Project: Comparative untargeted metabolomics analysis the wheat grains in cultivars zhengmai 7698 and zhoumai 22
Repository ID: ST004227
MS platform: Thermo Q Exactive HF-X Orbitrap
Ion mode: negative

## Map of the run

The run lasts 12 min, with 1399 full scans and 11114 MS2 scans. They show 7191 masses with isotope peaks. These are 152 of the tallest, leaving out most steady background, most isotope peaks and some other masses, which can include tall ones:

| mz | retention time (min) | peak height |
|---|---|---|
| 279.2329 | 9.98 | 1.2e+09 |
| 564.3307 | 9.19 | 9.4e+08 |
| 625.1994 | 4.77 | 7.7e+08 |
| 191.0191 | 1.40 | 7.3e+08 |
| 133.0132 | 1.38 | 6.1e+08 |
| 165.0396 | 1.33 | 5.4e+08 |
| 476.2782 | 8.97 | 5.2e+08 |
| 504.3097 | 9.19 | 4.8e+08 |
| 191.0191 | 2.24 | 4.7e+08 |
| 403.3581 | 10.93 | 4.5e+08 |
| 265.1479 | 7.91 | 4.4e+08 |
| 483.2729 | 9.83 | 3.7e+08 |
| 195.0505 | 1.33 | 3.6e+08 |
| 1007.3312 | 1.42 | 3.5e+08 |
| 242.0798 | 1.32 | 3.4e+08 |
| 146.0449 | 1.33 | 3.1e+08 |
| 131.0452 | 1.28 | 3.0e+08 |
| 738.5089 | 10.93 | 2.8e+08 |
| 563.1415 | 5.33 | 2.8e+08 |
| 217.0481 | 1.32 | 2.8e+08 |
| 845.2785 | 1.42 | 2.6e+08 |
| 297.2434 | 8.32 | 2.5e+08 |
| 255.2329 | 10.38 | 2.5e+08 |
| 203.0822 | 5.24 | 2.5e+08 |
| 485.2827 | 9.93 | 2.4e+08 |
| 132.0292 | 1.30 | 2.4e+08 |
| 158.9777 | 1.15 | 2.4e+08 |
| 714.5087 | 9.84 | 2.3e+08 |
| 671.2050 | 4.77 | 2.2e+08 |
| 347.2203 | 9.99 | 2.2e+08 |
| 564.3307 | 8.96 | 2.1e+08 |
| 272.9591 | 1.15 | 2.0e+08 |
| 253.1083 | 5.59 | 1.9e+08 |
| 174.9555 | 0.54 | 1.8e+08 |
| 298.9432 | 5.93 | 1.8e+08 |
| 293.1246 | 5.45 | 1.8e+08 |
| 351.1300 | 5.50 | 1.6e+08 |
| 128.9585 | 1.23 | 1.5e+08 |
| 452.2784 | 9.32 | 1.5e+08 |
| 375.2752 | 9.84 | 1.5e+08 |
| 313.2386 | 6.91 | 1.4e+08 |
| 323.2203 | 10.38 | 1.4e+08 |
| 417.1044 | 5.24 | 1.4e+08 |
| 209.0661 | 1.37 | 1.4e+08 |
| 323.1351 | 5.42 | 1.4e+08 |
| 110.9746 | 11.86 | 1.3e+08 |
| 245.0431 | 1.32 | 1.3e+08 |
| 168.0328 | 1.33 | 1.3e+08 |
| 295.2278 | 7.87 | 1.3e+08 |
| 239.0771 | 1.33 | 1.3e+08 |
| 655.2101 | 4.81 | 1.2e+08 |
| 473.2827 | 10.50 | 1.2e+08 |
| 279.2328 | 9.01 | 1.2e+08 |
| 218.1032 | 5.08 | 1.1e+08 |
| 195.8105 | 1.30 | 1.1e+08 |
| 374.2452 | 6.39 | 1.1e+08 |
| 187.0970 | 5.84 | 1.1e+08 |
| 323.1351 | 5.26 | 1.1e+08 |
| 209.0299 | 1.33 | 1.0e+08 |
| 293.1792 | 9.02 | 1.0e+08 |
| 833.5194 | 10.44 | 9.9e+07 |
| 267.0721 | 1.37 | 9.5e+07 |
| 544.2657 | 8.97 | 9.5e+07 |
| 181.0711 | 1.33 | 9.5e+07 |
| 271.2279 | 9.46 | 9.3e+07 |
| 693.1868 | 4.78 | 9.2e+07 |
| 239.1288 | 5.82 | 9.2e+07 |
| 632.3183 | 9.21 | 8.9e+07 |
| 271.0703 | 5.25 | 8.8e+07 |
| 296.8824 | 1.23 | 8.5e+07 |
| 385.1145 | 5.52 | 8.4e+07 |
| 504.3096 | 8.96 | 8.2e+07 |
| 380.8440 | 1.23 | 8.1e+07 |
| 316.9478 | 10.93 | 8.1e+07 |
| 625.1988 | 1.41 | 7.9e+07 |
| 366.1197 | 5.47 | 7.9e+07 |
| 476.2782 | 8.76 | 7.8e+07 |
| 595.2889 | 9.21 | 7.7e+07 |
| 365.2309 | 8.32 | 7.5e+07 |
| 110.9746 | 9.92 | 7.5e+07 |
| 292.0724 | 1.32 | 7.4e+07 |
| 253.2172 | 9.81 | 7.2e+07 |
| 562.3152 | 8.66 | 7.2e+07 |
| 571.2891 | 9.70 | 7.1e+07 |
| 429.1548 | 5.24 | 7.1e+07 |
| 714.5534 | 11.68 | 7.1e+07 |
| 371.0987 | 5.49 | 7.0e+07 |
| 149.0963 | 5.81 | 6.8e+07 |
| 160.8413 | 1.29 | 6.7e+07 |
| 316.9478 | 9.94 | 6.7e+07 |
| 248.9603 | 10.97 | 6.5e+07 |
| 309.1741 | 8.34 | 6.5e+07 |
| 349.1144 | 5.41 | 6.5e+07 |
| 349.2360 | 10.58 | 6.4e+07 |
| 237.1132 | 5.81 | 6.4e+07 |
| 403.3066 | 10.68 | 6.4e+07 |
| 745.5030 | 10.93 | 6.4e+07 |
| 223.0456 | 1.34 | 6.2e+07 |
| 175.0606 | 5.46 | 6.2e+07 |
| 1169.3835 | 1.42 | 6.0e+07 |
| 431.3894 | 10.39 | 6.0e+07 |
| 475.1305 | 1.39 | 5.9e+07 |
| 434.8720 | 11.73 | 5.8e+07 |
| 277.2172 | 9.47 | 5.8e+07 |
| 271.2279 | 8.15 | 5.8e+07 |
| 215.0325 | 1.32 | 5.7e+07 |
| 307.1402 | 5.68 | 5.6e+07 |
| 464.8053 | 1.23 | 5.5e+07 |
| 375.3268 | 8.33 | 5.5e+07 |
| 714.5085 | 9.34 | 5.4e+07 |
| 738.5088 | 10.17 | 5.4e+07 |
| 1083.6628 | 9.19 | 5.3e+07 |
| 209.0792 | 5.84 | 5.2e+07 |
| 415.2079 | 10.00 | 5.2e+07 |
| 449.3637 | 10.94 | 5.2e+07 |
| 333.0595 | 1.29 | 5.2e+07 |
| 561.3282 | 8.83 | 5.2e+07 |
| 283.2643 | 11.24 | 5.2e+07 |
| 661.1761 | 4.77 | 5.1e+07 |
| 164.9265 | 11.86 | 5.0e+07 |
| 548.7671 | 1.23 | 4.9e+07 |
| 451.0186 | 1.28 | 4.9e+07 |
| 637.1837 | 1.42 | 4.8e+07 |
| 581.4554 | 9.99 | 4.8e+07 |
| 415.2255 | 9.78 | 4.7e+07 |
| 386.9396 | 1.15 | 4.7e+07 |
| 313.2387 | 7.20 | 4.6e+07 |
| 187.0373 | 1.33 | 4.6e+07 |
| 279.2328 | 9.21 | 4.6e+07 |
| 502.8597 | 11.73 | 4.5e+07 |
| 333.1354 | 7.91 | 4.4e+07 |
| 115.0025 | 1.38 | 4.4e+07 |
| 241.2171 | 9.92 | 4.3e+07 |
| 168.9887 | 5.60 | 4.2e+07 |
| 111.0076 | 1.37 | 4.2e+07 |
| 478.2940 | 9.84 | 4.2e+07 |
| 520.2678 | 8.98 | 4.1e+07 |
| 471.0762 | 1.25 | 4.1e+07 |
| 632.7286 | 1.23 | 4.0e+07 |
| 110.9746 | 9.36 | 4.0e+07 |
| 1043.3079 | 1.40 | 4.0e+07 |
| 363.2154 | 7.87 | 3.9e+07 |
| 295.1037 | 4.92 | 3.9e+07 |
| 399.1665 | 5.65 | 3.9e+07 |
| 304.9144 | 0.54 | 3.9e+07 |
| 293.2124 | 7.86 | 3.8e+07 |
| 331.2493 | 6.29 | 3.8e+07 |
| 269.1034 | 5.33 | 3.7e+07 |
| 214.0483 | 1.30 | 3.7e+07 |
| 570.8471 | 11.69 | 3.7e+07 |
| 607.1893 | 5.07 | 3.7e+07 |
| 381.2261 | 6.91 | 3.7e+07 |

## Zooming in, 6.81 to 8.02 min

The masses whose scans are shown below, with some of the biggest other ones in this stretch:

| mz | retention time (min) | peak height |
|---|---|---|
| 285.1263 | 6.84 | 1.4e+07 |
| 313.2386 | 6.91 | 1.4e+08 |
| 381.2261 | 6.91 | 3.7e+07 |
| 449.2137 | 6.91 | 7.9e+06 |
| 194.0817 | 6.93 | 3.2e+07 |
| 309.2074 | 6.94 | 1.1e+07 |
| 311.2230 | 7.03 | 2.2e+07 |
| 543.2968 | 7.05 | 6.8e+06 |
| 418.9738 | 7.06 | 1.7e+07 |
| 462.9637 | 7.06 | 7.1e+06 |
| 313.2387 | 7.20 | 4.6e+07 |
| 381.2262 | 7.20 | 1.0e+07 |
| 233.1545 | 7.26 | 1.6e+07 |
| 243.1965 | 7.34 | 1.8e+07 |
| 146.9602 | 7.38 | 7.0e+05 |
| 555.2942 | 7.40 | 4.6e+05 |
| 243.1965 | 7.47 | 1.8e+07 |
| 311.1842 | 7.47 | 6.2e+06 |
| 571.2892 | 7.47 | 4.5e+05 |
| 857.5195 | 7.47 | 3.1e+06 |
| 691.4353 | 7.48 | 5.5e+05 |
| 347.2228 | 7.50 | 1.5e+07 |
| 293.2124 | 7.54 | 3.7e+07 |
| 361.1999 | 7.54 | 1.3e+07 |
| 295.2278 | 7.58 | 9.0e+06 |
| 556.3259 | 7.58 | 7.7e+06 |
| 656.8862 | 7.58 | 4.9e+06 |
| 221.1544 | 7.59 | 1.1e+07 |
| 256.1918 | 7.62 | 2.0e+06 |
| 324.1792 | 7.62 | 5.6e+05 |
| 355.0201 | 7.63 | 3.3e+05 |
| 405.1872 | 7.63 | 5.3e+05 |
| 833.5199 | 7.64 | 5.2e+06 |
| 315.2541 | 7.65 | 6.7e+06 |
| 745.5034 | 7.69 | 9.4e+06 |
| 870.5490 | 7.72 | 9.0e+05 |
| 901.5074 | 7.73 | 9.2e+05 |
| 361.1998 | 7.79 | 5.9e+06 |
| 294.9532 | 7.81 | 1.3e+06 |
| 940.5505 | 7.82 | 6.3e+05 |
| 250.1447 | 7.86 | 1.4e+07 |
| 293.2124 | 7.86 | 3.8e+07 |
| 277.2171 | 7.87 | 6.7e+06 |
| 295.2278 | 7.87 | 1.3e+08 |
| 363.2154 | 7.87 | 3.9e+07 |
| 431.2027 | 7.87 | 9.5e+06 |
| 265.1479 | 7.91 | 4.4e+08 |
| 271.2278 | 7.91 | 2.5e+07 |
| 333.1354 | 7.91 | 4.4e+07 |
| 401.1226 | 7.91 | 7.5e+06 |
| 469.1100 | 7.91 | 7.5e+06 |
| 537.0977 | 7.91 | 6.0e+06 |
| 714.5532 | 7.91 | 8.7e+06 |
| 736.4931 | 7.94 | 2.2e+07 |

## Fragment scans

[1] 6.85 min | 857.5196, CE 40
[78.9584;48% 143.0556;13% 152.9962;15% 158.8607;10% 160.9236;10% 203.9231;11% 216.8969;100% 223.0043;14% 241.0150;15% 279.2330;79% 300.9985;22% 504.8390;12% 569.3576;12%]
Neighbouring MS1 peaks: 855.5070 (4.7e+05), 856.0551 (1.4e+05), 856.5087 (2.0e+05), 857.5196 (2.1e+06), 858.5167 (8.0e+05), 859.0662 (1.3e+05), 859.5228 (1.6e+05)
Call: Ion formula probably C45H78O13P-.

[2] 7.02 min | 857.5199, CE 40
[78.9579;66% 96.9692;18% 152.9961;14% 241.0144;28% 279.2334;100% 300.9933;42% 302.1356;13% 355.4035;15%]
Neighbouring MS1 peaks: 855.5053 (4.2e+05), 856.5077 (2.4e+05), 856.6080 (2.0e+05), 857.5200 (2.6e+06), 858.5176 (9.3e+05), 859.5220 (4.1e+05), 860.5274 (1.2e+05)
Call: Ion formula probably C45H78O13P-. A better scan would help confirm this.

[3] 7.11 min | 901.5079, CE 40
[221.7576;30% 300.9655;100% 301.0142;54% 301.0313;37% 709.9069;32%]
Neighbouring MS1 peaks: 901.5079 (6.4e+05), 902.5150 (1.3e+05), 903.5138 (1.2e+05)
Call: Ion formula probably C44H79NaO15P-. This ion alone may not settle the call.

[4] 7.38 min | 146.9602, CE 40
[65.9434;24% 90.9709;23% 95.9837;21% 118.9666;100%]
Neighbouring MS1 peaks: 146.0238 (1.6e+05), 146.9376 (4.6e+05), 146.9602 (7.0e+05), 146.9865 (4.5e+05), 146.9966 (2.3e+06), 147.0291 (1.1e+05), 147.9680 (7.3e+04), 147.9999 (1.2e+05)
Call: Reads as inorganic or metal-containing ion. The spectrum may be mixed.

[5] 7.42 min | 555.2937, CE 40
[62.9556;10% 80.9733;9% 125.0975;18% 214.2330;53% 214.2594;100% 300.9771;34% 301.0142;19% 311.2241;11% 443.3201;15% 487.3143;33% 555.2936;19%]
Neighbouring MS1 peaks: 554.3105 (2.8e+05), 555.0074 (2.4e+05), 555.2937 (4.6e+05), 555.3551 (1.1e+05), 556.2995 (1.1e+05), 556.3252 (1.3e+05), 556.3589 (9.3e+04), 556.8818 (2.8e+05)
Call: Ion formula probably C32H43O8-. This ion alone may not settle the call. Some main peaks are unassigned, so the spectrum may be mixed.

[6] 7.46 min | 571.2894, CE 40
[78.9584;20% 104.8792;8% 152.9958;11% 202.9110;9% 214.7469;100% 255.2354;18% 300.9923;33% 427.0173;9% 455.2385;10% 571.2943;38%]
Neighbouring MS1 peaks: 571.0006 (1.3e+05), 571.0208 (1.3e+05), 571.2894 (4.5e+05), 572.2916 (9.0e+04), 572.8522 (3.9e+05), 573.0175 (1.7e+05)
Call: Ion formula probably C25H48O12P-.

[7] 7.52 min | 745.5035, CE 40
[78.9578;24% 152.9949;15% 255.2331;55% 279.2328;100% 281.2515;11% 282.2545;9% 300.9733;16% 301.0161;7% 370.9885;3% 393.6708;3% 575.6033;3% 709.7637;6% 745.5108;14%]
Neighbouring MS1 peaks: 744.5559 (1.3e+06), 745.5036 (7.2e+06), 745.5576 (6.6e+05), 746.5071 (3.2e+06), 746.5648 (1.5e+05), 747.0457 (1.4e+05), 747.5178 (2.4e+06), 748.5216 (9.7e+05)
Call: PG 16:0_18:2, C40H75O10P, [M-H]-; phosphatidylglycerol (or its isomer BMP) by its class-specific fragments.
Assigned peaks:
  78.9578: O3P-
  152.9949: C3H6O5P-

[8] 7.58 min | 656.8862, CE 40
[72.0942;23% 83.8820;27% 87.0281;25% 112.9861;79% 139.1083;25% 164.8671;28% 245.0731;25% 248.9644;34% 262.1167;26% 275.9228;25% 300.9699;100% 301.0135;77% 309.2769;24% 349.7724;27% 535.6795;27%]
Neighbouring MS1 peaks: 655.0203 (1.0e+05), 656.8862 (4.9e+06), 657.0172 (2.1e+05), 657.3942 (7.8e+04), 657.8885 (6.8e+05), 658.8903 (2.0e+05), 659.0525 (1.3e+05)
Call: Reads as inorganic or metal-containing ion. A better scan would help confirm this.

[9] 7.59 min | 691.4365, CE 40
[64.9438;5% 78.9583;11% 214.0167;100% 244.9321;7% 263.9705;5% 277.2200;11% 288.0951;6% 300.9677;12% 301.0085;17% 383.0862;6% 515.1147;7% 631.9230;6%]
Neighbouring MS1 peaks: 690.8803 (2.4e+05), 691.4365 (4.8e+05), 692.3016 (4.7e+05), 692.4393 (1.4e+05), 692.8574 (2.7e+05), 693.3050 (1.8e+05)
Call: Probably PA 36:6, C39H65O8P, as [M-H]-. A better scan would help confirm this.
Assigned peaks:
  78.9583: O3P-
  301.0085: C11H10O8P-
  383.0862: C17H20O8P-

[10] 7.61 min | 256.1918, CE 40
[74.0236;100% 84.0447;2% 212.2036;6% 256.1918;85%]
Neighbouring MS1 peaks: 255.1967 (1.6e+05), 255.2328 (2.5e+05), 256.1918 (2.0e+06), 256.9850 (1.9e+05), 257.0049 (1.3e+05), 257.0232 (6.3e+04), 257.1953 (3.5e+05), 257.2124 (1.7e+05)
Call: Tentative formulas, best first: C14H26NO3- 0.87. If right, neutral C14H27NO3, [M-H]-. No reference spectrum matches.

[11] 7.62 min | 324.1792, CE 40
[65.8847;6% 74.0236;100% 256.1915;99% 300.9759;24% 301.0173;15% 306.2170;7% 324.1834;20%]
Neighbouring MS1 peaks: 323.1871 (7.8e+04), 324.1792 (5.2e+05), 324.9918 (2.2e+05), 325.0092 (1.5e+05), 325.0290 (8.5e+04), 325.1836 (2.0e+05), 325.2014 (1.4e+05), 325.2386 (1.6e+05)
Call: The ion is C15H27NNaO5-. This ion alone may not settle the call.

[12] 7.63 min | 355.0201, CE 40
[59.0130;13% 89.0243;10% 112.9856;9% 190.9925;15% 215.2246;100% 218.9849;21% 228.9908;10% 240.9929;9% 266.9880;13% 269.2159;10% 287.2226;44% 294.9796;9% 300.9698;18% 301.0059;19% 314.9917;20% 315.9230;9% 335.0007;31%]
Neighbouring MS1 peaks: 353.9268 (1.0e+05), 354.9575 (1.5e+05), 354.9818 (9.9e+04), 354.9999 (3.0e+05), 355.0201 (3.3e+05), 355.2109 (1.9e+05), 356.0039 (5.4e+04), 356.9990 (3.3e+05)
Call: No confident formula. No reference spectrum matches. The spectrum may be mixed.

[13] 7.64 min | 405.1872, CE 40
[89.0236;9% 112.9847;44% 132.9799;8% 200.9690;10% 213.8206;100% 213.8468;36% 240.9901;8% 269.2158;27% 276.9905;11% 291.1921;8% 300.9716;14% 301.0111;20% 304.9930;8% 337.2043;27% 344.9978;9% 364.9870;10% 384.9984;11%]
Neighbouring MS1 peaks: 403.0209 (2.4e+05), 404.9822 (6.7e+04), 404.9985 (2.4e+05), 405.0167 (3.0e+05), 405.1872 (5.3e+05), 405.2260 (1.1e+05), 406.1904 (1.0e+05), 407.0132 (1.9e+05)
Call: Ion formula probably C20H28F3O5-. This ion alone may not settle the call. Some main peaks are unassigned, so the spectrum may be mixed. The spectrum may be mixed.

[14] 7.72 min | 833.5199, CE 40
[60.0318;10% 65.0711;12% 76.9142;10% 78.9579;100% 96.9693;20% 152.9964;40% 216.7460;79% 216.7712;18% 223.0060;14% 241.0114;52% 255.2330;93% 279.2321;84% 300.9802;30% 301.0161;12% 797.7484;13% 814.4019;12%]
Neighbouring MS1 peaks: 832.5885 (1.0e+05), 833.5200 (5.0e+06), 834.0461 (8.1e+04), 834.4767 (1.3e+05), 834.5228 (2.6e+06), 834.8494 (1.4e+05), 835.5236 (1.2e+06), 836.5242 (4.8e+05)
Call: phosphatidylinositol; PI 16:0_18:2; C43H79O13P; [M-H]-.
Assigned peaks:
  78.9579: O3P-
  96.9693: H2O4P-
  279.2321: C18H31O2-

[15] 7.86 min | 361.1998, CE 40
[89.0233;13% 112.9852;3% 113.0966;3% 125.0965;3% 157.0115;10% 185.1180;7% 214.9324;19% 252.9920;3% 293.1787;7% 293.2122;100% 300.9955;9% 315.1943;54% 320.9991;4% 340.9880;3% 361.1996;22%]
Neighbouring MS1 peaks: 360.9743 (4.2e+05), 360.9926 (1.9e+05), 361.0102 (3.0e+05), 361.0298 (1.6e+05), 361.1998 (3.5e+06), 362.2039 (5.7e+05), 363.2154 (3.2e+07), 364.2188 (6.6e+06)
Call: The ion is C19H30NaO5-. This ion alone may not settle the call.

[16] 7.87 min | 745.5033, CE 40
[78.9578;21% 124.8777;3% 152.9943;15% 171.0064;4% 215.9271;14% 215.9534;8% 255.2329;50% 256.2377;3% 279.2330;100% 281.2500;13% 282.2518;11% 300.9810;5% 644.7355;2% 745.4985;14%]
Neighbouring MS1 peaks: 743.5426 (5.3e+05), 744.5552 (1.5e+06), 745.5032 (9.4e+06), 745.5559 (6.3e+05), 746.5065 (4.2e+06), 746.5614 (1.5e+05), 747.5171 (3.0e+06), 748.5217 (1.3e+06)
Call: Lipid: PG 16:0_18:2 (C40H75O10P, [M-H]-).
Assigned peaks:
  78.9578: O3P-
  152.9943: C3H6O5P-
  745.4985: C40H74O10P- (precursor)

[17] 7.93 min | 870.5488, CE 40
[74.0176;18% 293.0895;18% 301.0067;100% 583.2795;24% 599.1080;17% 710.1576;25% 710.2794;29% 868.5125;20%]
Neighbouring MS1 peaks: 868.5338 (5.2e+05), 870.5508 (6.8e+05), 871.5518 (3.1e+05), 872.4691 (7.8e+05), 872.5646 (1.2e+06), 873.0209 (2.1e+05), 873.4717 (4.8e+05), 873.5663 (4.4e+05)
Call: Ion formula probably C44H82NNaO12P-. This ion alone may not settle the call.
Assigned peaks:
  293.0895: C13H19NaO4P-
  301.0067: C9H11NaO8P-
  583.2795: C24H49NaO12P-

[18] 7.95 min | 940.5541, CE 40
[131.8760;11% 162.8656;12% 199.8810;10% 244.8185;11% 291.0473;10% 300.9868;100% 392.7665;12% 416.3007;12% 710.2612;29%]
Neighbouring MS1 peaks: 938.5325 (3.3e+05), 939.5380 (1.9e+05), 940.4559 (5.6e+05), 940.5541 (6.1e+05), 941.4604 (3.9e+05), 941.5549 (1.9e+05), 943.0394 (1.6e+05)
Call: Ion formula probably C47H82F3NO12P-. This ion alone may not settle the call.

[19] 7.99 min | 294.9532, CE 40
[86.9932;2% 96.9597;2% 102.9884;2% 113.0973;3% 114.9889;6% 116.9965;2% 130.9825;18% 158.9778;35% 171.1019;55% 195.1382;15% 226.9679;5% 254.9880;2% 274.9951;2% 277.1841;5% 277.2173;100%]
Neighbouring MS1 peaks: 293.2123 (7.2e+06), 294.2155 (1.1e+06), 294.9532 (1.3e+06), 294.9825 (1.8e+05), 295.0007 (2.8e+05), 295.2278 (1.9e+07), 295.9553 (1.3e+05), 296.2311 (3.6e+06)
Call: Reads as inorganic or metal-containing ion. A better scan would help confirm this. The spectrum may be mixed.

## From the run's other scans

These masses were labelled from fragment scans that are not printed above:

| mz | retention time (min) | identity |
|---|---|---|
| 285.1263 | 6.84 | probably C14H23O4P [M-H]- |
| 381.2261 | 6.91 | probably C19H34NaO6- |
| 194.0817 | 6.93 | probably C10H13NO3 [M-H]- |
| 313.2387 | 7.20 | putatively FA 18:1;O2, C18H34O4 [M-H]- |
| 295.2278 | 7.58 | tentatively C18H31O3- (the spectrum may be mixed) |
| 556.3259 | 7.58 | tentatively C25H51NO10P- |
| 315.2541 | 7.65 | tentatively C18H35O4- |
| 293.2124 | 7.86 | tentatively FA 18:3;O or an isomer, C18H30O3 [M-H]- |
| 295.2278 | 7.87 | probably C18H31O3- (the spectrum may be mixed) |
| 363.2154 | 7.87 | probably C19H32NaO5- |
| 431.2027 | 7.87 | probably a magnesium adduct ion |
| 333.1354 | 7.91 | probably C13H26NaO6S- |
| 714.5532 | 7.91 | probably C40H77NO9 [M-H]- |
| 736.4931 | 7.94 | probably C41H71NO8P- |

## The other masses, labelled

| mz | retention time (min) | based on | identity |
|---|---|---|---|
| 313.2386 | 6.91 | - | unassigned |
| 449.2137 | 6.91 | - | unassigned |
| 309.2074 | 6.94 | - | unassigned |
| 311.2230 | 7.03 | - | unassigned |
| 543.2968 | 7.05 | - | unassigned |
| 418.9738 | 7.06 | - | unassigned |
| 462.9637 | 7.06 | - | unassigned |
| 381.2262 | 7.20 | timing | probably [M-H+HCOONa]- of the molecule that gives 313.2387 (putatively FA 18:1;O2) |
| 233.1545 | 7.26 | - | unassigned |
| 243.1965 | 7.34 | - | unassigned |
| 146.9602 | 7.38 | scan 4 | probably an inorganic or metal-containing ion |
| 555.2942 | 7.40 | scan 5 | tentatively C32H43O8- (the spectrum may be mixed) |
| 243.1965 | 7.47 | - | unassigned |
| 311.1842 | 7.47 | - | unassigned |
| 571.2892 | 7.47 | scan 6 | tentatively C25H48O12P- |
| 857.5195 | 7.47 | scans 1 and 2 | tentatively C45H78O13P- |
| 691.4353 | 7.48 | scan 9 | likely PA 36:6, C39H65O8P [M-H]- |
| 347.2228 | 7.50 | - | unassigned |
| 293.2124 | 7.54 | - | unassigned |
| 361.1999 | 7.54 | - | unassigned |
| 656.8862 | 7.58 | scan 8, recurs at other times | probably an inorganic or metal-containing ion (perhaps background, or a peak's tail) |
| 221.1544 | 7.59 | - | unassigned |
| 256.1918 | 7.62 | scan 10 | unassigned |
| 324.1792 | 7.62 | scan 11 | probably C15H27NNaO5- |
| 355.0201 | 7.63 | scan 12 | unassigned |
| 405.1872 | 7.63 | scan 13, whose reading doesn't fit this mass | unassigned |
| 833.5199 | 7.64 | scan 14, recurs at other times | PI 16:0_18:2, C43H79O13P [M-H]- (perhaps background, or a peak's tail) |
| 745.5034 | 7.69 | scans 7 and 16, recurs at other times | PG 16:0_18:2 or its isomer BMP, C40H75O10P [M-H]- (perhaps background, or a peak's tail) |
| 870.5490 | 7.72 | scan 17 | tentatively C44H82NNaO12P- |
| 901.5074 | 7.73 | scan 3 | tentatively C44H79NaO15P- |
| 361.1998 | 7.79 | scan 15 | probably C19H30NaO5- |
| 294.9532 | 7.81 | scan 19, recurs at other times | probably an inorganic or metal-containing ion (perhaps background, or a peak's tail) |
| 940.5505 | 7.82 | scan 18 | tentatively C47H82F3NO12P- |
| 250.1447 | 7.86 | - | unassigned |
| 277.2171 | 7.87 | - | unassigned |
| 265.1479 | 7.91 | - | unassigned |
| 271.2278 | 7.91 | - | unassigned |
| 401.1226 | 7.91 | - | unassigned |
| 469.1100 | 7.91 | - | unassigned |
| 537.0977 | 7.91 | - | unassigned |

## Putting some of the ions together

- At 7.20 min, 2 masses probably come from one molecule, putatively FA 18:1;O2 (C18H34O4): 313.2387 [M-H]- and 381.2262 [M-H+HCOONa]-.